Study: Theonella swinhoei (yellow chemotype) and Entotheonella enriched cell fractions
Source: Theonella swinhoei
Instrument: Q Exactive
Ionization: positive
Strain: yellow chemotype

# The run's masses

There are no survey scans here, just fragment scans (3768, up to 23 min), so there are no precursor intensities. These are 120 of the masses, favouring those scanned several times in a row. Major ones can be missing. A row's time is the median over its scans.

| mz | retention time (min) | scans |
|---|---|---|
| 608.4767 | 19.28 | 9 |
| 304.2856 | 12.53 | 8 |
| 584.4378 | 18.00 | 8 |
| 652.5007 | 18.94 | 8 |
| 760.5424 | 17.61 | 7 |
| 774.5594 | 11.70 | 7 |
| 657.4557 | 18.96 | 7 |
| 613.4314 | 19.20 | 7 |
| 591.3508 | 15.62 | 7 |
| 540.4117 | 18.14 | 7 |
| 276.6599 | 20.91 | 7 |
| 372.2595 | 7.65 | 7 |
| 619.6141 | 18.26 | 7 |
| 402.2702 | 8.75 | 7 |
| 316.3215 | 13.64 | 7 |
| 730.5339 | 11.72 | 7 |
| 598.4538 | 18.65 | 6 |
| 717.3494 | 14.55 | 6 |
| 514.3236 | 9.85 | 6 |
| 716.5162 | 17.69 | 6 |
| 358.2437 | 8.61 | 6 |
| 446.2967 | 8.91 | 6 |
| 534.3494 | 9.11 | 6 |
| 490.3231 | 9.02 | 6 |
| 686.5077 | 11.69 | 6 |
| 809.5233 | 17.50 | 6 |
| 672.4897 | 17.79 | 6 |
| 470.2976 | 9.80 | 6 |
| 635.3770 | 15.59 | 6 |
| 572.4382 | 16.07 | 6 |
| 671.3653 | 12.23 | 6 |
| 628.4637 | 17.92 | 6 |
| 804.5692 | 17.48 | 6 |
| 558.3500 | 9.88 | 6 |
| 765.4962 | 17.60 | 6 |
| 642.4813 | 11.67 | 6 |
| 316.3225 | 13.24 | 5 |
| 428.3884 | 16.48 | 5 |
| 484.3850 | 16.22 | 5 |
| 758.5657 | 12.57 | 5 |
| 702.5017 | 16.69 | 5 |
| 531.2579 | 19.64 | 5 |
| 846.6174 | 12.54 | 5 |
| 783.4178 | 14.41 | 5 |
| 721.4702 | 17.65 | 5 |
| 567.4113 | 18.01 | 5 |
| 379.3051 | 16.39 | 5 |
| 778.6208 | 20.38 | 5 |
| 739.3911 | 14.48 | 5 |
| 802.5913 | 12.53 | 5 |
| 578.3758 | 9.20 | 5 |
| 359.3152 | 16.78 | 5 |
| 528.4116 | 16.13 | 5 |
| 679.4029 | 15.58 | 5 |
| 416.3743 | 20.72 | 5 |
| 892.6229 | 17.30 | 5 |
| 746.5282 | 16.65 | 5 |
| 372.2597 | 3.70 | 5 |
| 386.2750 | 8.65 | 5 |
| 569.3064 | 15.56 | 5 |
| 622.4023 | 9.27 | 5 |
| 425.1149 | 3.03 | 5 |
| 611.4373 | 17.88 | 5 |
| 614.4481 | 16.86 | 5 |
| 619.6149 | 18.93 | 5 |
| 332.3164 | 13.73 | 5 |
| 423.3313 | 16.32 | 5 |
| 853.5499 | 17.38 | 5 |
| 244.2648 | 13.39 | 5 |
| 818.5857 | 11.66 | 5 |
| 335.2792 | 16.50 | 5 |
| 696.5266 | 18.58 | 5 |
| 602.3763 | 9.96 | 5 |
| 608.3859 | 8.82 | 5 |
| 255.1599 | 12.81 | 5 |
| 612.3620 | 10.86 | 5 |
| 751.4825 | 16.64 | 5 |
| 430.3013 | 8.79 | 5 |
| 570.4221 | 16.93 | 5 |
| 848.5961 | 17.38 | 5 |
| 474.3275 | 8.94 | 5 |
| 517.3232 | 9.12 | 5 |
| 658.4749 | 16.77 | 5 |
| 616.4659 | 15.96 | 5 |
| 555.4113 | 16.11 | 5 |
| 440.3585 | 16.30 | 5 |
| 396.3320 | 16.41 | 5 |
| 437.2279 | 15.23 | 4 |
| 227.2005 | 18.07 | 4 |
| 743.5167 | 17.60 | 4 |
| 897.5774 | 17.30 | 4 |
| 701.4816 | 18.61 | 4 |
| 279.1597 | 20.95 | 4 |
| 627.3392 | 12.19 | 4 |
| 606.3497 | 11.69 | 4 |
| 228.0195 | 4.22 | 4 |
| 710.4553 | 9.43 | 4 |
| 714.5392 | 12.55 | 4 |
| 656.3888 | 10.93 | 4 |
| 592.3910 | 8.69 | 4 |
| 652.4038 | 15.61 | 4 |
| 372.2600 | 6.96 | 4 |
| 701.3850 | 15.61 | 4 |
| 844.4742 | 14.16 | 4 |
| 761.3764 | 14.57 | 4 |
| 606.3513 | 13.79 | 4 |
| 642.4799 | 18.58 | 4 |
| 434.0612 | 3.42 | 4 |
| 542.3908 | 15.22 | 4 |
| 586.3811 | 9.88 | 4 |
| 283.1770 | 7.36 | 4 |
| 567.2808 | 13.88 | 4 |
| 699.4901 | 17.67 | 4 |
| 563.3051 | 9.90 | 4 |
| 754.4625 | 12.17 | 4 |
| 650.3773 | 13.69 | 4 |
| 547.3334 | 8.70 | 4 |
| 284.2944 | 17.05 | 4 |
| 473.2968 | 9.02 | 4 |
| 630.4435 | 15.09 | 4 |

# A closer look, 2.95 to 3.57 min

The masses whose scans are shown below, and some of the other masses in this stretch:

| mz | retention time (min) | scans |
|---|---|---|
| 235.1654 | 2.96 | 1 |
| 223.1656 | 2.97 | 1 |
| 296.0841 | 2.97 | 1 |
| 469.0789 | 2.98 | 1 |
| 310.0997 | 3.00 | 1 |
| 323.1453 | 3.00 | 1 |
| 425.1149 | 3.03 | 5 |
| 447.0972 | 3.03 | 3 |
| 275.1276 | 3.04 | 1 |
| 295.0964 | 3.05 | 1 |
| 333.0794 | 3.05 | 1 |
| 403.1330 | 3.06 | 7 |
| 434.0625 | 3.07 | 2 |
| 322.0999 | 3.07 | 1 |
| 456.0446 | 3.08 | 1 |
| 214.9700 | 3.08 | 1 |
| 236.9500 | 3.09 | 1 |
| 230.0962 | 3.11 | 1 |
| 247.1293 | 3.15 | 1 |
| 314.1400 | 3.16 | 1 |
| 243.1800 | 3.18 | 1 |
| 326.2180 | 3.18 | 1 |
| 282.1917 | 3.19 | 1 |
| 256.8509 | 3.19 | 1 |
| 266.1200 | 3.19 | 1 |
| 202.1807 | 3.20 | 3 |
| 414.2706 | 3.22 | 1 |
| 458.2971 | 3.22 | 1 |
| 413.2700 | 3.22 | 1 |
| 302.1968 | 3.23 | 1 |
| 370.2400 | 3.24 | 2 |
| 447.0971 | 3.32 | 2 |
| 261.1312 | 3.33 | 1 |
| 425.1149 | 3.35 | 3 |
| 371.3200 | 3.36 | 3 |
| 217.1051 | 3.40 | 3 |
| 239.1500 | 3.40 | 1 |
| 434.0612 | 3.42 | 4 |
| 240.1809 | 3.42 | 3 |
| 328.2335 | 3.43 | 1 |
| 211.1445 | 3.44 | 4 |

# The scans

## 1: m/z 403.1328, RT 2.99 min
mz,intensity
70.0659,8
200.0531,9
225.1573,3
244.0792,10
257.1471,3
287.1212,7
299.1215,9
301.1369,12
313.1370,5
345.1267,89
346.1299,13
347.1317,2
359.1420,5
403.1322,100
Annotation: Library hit: EGTA; C14H24N2O10; [M+Na]+; O=C(O)CN(CCOCCOCCN(CC(=O)O)CC(=O)O)CC(=O)O.
Peak formulas, by exact mass:
m/z 403.1322 C14H24N2NaO10+ (precursor)
m/z 359.1420 C13H24N2NaO8+
m/z 345.1267 C12H22N2NaO8+
m/z 313.1370 C12H22N2NaO6+
m/z 301.1369 C11H22N2NaO6+
m/z 299.1215 C11H20N2NaO6+
m/z 287.1212 C10H20N2NaO6+
m/z 257.1471 C10H22N2NaO4+
m/z 244.0792 C8H15NNaO6+
m/z 225.1573 C10H22N2NaO2+
m/z 200.0531 C6H11NNaO5+
m/z 70.0659 C4H8N+

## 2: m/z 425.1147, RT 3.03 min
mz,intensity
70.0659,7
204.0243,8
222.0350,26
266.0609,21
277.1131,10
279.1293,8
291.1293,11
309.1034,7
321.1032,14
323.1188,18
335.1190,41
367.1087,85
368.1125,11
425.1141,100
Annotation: Reads as iron adduct ion (FeC18H27NO7+).

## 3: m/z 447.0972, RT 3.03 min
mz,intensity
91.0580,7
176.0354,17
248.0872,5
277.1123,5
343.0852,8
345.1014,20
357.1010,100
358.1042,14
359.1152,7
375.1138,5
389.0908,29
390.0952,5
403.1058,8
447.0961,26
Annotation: Formula candidates: C19H19N4O7S+ 0.32.

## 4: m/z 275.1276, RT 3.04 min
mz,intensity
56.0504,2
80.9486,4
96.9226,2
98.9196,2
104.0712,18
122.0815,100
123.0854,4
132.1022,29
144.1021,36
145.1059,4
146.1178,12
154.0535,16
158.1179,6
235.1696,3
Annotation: Low-mass fragments fit 122.0815 C4H12NO3+, 104.0712 C4H10NO2+.

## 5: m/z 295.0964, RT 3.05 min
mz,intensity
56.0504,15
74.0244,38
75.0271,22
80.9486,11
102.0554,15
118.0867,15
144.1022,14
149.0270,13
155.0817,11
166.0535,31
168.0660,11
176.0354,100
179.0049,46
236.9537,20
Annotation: Formula candidates: C10H19N2O6S+ 0.44. Neutral losses: C5H7NO3 to 166.0535. Low-mass fragments fit 118.0867 C5H12NO2+, 102.0554 C4H8NO2+, 74.0244 C2H4NO2+, 56.0504 C3H6N+.

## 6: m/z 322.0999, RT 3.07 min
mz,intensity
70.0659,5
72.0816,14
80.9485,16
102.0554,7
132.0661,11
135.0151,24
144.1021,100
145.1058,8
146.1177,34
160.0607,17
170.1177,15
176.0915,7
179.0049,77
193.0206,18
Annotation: Low-mass fragments fit 132.0661 C5H10NO3+, 102.0554 C4H8NO2+, 72.0816 C4H10N+, 70.0659 C4H8N+.

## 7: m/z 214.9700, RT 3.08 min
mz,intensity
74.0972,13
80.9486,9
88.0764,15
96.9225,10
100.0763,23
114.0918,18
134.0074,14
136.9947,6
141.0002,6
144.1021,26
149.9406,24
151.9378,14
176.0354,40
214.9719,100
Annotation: No confident match or formula.

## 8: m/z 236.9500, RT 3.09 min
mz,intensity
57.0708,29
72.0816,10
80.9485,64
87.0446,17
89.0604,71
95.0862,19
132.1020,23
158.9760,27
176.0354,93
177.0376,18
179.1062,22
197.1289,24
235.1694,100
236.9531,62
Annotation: No confident match or formula.

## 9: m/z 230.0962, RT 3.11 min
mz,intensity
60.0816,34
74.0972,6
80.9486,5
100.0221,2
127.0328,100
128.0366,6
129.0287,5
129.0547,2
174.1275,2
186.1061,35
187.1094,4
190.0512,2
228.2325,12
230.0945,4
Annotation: Ion formula C9H16N3O2S+; adduct and structure open.
Peak formulas, by exact mass:
m/z 230.0945 C9H16N3O2S+ (precursor)
m/z 186.1061 C8H16N3S+
m/z 127.0328 C5H7N2S+
m/z 74.0972 C4H12N+
m/z 60.0816 C3H10N+

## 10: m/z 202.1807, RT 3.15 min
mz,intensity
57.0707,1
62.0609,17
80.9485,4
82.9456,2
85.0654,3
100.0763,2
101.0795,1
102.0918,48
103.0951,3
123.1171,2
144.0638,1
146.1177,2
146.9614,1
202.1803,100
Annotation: [M+H]+ of C11H23NO2, probably 4-Hydroxy-1-(2-hydroxyethyl)-2,2,6,6-tetramethylpiperidine, CC1(C)CC(O)CC(C)(C)N1CCO. Likely class: Piperidines.
Candidates for C11H23NO2 [M+H]+, with the chance of each:
0.77 4-Hydroxy-1-(2-hydroxyethyl)-2,2,6,6-tetramethylpiperidine, CC1(C)CC(O)CC(C)(C)N1CCO
0.04 1-(2-hydroxyethyl)-2,2,5,6-tetramethylpiperidin-4-ol, CC1C(O)CC(C)(C)N(CCO)C1C
0.04 1-(2-hydroxyethyl)-2,2,5,5-tetramethylpiperidin-4-ol, CC1(C)CN(CCO)C(C)(C)CC1O
0.15 not listed
Peak formulas, by exact mass:
m/z 202.1803 C11H24NO2+ (precursor)
m/z 146.1177 C7H16NO2+
m/z 123.1171 C9H15+
m/z 102.0918 C5H12NO+
m/z 85.0654 C5H9O+
m/z 62.0609 C2H8NO+

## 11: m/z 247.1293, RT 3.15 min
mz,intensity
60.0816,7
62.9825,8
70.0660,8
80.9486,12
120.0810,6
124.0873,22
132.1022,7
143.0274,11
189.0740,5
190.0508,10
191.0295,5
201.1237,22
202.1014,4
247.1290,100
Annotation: Best ion formula, uncertain: C10H19N2O5+.

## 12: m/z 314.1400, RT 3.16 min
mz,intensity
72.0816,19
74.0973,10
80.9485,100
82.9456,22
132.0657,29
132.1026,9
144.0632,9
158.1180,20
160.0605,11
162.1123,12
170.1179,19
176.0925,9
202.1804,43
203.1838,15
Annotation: Low-mass fragments fit 132.1026 C6H14NO2+, 132.0657 C5H10NO3+, 74.0973 C4H12N+, 72.0816 C4H10N+.

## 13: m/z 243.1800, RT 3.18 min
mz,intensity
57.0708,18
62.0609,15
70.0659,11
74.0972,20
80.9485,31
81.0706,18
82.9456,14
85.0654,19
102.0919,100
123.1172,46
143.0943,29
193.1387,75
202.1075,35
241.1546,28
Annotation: Low-mass fragments fit 123.1172 C9H15+, 102.0919 C5H12NO+, 85.0654 C5H9O+, 81.0706 C6H9+, 74.0972 C4H12N+, 62.0609 C2H8NO+, 57.0708 C4H9+.

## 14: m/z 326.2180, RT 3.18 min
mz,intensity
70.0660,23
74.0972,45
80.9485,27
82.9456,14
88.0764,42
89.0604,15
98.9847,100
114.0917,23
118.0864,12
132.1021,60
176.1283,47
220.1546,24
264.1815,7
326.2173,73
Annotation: Low-mass fragments fit 118.0864 C5H12NO2+, 89.0604 C4H9O2+, 88.0764 C4H10NO+, 74.0972 C4H12N+, 70.0660 C4H8N+.

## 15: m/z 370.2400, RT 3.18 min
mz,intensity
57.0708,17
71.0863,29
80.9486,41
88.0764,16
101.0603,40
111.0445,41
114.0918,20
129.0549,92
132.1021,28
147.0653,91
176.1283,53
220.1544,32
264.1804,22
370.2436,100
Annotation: Low-mass fragments fit 114.0918 C6H12NO+, 111.0445 C6H7O2+, 101.0603 C5H9O2+, 88.0764 C4H10NO+, 71.0863 C5H11+, 57.0708 C4H9+.

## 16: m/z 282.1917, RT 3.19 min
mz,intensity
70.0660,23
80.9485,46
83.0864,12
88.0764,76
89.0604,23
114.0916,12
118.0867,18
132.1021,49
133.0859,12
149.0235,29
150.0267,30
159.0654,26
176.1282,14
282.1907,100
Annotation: Likely formula C12H27NO6 ([M+H]+, ion C12H28NO6+).
Candidates for C12H27NO6 [M+H]+, with the chance of each:
0.10 NCCOCCOCCOCCOCCOCCO
0.07 COCOCCN(CCOCCO)CCOCCO
0.03 2-[2-[bis[2-(2-hydroxyethoxy)ethyl]amino]ethoxy]ethanol, OCCOCCN(CCOCCO)CCOCCO
0.80 not listed
Peak formulas, by exact mass:
m/z 282.1907 C12H28NO6+ (precursor)
m/z 176.1282 C8H18NO3+
m/z 132.1021 C6H14NO2+
m/z 118.0867 C5H12NO2+
m/z 114.0916 C6H12NO+
m/z 89.0604 C4H9O2+
m/z 88.0764 C4H10NO+
m/z 83.0864 C6H11+
m/z 70.0660 C4H8N+

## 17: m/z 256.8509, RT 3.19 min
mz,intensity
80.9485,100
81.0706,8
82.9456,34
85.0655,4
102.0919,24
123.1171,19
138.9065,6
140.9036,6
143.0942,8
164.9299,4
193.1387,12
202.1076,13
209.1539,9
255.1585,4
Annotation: Unknown.

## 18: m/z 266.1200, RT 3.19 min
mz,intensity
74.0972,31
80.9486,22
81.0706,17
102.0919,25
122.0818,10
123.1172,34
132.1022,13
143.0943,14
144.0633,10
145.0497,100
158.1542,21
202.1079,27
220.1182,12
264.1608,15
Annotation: Low-mass fragments fit 123.1172 C9H15+, 122.0818 C4H12NO3+, 102.0919 C5H12NO+, 81.0706 C6H9+, 74.0972 C4H12N+.

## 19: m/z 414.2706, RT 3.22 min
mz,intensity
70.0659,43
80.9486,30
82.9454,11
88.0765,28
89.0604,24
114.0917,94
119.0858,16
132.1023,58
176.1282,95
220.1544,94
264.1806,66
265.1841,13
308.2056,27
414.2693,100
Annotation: Likely formula C18H39NO9 ([M+H]+, ion C18H40NO9+).
Candidates for C18H39NO9 [M+H]+, with the chance of each:
0.19 OCCOCCOCCNCCOCCOCCOCCOCCOCCO
0.11 OCCOCCOCCN(CCOCCOCCO)CCOCCOCCO
0.03 OCCOCCOCCOCCOCCN(CCOCCO)CCOCCO (in silico)
0.67 not listed
Peak formulas, by exact mass:
m/z 414.2693 C18H40NO9+ (precursor)
m/z 264.1806 C12H26NO5+
m/z 220.1544 C10H22NO4+
m/z 176.1282 C8H18NO3+
m/z 132.1023 C6H14NO2+
m/z 119.0858 C9H11+
m/z 114.0917 C6H12NO+
m/z 89.0604 C4H9O2+
m/z 88.0765 C4H10NO+
m/z 70.0659 C4H8N+

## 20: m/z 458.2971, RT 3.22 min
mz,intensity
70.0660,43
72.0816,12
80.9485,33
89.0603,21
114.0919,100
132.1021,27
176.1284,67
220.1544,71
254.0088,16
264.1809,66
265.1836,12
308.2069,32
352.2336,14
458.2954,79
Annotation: Best ion formula, uncertain: C20H44NO10+.
Peak formulas, by exact mass:
m/z 458.2954 C20H44NO10+ (precursor)
m/z 352.2336 C16H34NO7+
m/z 308.2069 C14H30NO6+
m/z 264.1809 C12H26NO5+
m/z 220.1544 C10H22NO4+
m/z 176.1284 C8H18NO3+
m/z 132.1021 C6H14NO2+
m/z 114.0919 C6H12NO+
m/z 89.0603 C4H9O2+
m/z 72.0816 C4H10N+
m/z 70.0660 C4H8N+

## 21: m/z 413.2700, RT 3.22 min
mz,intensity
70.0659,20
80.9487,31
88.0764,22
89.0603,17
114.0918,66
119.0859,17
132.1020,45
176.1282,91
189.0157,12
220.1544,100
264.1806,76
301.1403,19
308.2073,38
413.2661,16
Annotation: Low-mass fragments fit 119.0859 C9H11+, 114.0918 C6H12NO+, 89.0603 C4H9O2+, 88.0764 C4H10NO+, 70.0659 C4H8N+.

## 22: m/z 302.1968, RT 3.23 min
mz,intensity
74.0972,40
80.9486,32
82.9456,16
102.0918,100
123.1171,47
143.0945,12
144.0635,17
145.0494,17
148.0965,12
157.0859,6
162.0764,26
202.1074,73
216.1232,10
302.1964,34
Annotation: Likely formula C15H27NO5 ([M+H]+, ion C15H28NO5+).
Candidates for C15H27NO5 [M+H]+, with the chance of each:
0.14 CC1(C)CC(OC(=O)CCC(=O)O)CC(C)(C)N1CCO
0.11 CC1(C)CC(O)CC(C)(C)N1CCOC(=O)CCC(=O)O
0.04 CC1(C)CC(O)CC(C)(C)N1CCOC(=O)CCOC=O
0.71 not listed
Peak formulas, by exact mass:
m/z 302.1964 C15H28NO5+ (precursor)
m/z 216.1232 C10H18NO4+
m/z 202.1074 C9H16NO4+
m/z 162.0764 C6H12NO4+
m/z 157.0859 C8H13O3+
m/z 148.0965 C6H14NO3+
m/z 145.0494 C6H9O4+
m/z 123.1171 C9H15+
m/z 102.0918 C5H12NO+
m/z 74.0972 C4H12N+

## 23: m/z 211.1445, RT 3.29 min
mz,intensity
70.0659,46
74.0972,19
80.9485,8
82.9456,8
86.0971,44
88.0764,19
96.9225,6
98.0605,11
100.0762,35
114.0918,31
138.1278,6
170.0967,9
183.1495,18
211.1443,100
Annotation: [M+H]+ of C11H18N2O2; probably Cyclo(proline-leucine), CC(C)CC1NC(=O)C2CCCN2C1=O or a near isomer.
Peak formulas, by exact mass:
m/z 211.1443 C11H19N2O2+ (precursor)
m/z 183.1495 C10H19N2O+
m/z 138.1278 C9H16N+
m/z 114.0918 C6H12NO+
m/z 100.0762 C5H10NO+
m/z 98.0605 C5H8NO+
m/z 88.0764 C4H10NO+
m/z 86.0971 C5H12N+
m/z 74.0972 C4H12N+
m/z 70.0659 C4H8N+

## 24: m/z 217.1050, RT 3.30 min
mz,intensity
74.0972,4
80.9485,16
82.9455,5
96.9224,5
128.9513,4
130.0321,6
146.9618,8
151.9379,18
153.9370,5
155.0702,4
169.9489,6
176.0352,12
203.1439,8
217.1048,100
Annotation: Low-mass fragments fit 74.0972 C4H12N+.

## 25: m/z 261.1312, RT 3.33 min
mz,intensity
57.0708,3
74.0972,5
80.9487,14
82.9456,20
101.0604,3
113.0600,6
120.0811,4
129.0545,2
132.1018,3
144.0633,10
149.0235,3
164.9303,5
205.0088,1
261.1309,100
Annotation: Low-mass fragments fit 120.0811 C8H10N+, 74.0972 C4H12N+, 57.0708 C4H9+.

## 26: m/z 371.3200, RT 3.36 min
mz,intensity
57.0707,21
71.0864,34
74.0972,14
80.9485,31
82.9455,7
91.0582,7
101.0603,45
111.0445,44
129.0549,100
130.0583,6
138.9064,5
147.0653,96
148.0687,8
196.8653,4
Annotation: Low-mass fragments fit 111.0445 C6H7O2+, 101.0603 C5H9O2+, 74.0972 C4H12N+, 71.0864 C5H11+, 57.0707 C4H9+.

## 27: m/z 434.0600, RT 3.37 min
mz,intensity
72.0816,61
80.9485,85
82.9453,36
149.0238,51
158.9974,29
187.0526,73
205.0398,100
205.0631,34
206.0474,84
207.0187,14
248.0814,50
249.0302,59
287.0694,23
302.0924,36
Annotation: Low-mass fragments fit 72.0816 C4H10N+.

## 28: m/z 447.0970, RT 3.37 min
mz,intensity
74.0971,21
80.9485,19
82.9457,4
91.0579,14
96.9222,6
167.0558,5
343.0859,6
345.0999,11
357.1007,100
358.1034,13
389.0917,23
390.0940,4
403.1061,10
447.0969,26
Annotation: Formula candidates: C19H19N4O7S+ 0.08. Low-mass fragments fit 74.0971 C4H12N+.

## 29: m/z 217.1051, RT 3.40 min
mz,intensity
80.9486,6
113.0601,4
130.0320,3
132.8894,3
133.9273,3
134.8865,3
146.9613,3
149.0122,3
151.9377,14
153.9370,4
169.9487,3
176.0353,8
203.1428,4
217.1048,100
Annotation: No annotation.

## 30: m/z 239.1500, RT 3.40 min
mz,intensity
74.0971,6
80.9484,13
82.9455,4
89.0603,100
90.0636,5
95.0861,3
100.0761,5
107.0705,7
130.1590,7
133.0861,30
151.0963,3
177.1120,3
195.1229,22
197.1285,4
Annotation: Ion formula C10H23O6+; adduct and structure open. Possibly formed in the source.
Peak formulas, by exact mass:
m/z 195.1229 C8H19O5+
m/z 107.0705 C4H11O3+
m/z 89.0603 C4H9O2+

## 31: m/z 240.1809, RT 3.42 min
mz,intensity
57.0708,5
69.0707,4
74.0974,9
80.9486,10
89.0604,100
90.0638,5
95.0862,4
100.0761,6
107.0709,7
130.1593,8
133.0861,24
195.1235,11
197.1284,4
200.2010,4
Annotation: [M+NH4]+ of C10H22O5; a weak lead is 3,6,9,12-Tetraoxatetradecan-1-ol, CCOCCOCCOCCOCCO or something close to it. Likely class: Organooxygen compounds.
Candidates for C10H22O5 [M+NH4]+, with the chance of each:
0.41 3,6,9,12-Tetraoxatetradecan-1-ol, CCOCCOCCOCCOCCO
0.59 not listed
Peak formulas, by exact mass:
m/z 195.1235 C8H19O5+
m/z 107.0709 C4H11O3+
m/z 95.0862 C7H11+
m/z 89.0604 C4H9O2+
m/z 57.0708 C4H9+

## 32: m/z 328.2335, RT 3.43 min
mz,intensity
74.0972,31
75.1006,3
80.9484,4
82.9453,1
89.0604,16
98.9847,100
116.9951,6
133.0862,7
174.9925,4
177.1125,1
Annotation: Best ion formula, uncertain: C14H34NO7+. Some main peaks are unassigned, so the spectrum may be mixed.

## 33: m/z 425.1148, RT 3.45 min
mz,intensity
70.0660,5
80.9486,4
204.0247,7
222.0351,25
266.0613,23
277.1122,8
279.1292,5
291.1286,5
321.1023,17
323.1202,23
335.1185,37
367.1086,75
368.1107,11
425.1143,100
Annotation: Reads as iron adduct ion (FeC18H27NO7+).

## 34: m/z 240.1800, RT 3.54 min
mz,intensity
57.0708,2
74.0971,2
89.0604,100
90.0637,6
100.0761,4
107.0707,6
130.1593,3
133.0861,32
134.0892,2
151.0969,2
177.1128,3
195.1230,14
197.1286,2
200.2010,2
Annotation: [M+NH4]+ of C10H22O5; a weak lead is 3,6,9,12-Tetraoxatetradecan-1-ol, CCOCCOCCOCCOCCO or something close to it.
Candidates for C10H22O5 [M+NH4]+, with the chance of each:
0.44 3,6,9,12-Tetraoxatetradecan-1-ol, CCOCCOCCOCCOCCO
0.56 not listed
Peak formulas, by exact mass:
m/z 195.1230 C8H19O5+
m/z 107.0707 C4H11O3+
m/z 89.0604 C4H9O2+

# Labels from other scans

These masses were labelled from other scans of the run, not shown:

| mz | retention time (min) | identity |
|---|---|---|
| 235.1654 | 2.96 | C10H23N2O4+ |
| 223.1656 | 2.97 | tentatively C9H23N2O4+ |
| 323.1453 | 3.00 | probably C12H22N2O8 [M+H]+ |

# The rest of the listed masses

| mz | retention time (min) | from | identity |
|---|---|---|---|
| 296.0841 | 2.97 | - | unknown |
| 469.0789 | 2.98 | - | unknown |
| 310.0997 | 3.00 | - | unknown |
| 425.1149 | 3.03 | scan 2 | probably an iron adduct ion |
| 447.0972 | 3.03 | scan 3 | unknown |
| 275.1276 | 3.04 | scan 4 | unknown |
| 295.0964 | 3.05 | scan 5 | unknown |
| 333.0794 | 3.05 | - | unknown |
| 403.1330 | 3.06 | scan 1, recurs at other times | putatively EGTA, C14H24N2O10 [M+Na]+, usually a lab contaminant (perhaps background, or a peak's tail) |
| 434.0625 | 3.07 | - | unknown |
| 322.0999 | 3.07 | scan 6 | unknown |
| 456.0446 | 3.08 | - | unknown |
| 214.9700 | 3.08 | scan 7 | unknown |
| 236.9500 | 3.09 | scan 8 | unknown |
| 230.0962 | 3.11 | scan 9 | C9H16N3O2S+ |
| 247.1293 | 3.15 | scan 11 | tentatively C10H19N2O5+ |
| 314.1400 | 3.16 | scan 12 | unknown |
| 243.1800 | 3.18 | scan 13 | unknown |
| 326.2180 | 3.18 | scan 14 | unknown |
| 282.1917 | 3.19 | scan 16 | probably C12H27NO6 [M+H]+ |
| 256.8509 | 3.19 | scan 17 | unknown |
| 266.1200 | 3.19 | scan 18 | unknown |
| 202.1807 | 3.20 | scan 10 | likely 4-Hydroxy-1-(2-hydroxyethyl)-2,2,6,6-tetramethylpiperidine, C11H23NO2 [M+H]+, usually a lab contaminant |
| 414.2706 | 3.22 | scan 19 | probably C18H39NO9 [M+H]+ |
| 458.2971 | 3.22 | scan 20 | tentatively C20H44NO10+ |
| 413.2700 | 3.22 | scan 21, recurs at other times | unknown (perhaps background, or a peak's tail) |
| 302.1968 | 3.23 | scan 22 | probably C15H27NO5 [M+H]+ |
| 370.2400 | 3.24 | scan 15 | unknown |
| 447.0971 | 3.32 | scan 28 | unknown |
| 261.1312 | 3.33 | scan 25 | unknown |
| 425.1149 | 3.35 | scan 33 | probably an iron adduct ion |
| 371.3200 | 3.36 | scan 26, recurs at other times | unknown (perhaps background, or a peak's tail) |
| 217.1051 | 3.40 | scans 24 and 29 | unknown |
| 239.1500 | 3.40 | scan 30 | C10H23O6+ |
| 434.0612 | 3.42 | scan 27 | unknown |
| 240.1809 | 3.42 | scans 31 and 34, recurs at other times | tentatively 3,6,9,12-Tetraoxatetradecan-1-ol or an isomer, C10H22O5 [M+NH4]+, usually a lab contaminant (perhaps background, or a peak's tail) |
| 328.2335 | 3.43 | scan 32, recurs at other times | tentatively C14H34NO7+ (the spectrum may be mixed) (perhaps background, or a peak's tail) |
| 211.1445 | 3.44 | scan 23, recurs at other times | likely Cyclo(proline-leucine) or an isomer, C11H18N2O2 [M+H]+ (perhaps background, or a peak's tail) |